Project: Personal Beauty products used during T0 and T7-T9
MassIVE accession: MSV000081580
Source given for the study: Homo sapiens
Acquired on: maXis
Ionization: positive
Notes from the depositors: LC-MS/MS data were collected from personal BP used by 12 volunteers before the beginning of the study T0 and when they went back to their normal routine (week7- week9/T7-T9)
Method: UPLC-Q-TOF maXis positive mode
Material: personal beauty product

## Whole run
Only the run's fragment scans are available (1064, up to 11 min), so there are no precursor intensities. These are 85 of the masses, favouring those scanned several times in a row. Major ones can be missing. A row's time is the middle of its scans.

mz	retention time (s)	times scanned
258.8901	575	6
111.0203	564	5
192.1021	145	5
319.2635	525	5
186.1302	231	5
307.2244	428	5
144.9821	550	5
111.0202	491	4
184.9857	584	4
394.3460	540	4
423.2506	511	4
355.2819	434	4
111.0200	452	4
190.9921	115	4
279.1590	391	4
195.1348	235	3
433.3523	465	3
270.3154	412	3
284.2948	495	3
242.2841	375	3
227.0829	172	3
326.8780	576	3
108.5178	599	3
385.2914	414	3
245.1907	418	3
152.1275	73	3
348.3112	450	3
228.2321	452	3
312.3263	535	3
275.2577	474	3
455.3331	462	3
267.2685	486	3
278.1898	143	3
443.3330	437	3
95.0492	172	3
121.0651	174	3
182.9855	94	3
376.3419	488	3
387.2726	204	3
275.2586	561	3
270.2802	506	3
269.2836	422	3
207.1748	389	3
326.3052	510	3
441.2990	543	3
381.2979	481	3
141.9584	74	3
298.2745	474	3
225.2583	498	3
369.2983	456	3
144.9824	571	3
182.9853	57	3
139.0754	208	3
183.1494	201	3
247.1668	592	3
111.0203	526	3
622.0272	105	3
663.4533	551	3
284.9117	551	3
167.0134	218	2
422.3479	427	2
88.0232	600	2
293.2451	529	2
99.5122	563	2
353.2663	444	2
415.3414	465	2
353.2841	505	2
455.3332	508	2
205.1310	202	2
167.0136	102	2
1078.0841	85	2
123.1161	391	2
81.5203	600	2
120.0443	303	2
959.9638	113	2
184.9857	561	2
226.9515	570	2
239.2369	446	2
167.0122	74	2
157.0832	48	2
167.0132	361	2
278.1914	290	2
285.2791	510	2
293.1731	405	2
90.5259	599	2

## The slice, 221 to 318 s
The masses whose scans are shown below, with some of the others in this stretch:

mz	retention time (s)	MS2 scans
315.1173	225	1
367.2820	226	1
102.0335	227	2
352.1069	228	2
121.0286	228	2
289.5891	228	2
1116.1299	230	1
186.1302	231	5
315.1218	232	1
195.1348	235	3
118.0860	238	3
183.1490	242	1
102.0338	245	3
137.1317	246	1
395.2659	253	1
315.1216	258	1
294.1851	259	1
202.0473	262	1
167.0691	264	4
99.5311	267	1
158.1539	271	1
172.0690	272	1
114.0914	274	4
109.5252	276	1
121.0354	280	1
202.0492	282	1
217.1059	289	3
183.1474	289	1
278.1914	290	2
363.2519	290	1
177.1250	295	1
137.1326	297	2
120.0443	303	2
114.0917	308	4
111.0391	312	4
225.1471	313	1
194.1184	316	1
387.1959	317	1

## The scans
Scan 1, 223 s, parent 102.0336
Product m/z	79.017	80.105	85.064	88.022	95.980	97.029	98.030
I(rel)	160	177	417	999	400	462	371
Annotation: Ion formula probably C7H4N+. This ion alone may not settle the call. Much of the strong signal is not assigned to this ion.

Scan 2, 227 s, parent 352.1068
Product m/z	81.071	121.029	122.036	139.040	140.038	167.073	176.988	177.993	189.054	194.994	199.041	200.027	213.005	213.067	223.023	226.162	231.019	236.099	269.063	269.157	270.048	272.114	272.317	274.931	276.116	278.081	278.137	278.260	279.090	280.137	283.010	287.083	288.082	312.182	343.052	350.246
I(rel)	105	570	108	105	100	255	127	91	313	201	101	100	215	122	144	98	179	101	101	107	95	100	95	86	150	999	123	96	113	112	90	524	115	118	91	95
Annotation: Tentative formulas, best first: C13H22NO8S+ 0.21.

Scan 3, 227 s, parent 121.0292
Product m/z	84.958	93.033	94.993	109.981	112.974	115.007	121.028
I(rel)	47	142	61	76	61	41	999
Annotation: Ion formula probably C7H5O2+. This ion alone may not settle the call.

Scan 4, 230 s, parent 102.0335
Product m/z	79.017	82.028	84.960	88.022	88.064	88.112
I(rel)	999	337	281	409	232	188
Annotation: Ion formula probably C7H4N+. This ion alone may not settle the call. Much of the strong signal is not assigned to this ion.

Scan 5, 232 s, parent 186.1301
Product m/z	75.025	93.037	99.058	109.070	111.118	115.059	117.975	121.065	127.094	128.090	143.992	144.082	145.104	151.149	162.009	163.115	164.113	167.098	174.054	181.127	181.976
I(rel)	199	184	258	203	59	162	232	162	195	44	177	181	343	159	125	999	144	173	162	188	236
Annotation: Neutral losses: C3H6 to 144.082.

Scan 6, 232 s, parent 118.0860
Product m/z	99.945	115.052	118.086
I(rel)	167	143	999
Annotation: Ion formula probably C5H12NO2+. This scan alone may not settle the call.

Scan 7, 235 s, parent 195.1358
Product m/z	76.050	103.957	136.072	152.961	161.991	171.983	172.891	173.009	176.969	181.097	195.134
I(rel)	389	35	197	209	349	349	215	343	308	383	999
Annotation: Ion formula probably C10H20NaO2+. This ion alone may not settle the call.

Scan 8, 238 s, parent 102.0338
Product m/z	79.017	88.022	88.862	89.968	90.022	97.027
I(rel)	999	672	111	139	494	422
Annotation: Ion formula probably C7H4N+. This ion alone may not settle the call. Much of the strong signal is not assigned to this ion.

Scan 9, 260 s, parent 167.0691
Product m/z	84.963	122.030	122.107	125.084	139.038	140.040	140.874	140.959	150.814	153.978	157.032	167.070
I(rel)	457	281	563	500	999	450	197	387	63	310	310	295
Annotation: Ion formula probably C9H11O3+. This scan alone may not settle the call. Much of the strong signal is not assigned to this ion.

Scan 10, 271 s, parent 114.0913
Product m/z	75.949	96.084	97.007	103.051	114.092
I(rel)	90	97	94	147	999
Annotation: The ion is C6H12NO+.

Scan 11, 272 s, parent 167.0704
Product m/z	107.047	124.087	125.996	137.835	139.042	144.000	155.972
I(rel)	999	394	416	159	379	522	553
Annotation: Ion formula probably C9H11O3+. Much of the strong signal is not assigned to this ion.

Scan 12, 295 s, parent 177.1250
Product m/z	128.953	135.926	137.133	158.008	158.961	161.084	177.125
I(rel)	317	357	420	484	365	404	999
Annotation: Ion formula probably C10H18NaO+. This ion alone may not settle the call.

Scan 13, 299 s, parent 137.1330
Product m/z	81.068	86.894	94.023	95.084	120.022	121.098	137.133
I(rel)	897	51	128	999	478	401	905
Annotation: The ion is C10H17+.

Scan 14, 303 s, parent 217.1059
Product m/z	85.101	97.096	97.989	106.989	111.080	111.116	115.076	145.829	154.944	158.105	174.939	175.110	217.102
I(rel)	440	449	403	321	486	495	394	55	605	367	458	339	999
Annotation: Unassigned.

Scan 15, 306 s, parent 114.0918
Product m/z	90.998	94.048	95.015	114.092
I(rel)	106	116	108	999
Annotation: Ion formula probably C6H12NO+.

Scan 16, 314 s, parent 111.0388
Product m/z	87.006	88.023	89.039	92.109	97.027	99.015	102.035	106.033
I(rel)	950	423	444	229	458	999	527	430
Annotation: Not annotated.

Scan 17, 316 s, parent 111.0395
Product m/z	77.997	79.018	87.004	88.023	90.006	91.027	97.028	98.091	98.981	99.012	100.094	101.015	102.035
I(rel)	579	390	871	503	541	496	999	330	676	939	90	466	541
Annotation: Unknown.

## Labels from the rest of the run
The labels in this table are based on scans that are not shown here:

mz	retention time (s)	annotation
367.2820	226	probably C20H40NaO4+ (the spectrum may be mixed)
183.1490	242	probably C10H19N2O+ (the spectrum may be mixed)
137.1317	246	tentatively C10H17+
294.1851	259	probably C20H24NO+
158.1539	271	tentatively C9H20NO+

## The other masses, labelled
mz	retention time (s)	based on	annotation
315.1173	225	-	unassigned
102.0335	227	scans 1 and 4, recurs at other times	tentatively C7H4N+ (the spectrum may be mixed) (perhaps background, or a peak's tail)
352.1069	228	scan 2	unassigned
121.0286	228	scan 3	tentatively C7H5O2+
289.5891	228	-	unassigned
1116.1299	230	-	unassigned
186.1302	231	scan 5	unassigned
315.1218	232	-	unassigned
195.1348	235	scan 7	tentatively C10H20NaO2+
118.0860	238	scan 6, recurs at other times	tentatively C5H12NO2+ (perhaps background, or a peak's tail)
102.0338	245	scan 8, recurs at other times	tentatively C7H4N+ (the spectrum may be mixed) (perhaps background, or a peak's tail)
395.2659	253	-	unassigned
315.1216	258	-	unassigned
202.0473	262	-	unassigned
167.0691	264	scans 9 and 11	tentatively C9H11O3+ (the spectrum may be mixed)
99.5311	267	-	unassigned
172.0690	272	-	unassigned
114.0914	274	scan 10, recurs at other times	probably C6H12NO+ (perhaps background, or a peak's tail)
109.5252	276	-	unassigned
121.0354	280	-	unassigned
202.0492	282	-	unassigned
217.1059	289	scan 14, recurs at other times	unassigned (perhaps background, or a peak's tail)
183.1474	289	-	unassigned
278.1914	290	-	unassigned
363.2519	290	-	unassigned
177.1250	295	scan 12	tentatively C10H18NaO+
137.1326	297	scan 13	probably C10H17+
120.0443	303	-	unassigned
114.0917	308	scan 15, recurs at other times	tentatively C6H12NO+ (perhaps background, or a peak's tail)
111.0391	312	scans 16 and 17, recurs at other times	unassigned (perhaps background, or a peak's tail)
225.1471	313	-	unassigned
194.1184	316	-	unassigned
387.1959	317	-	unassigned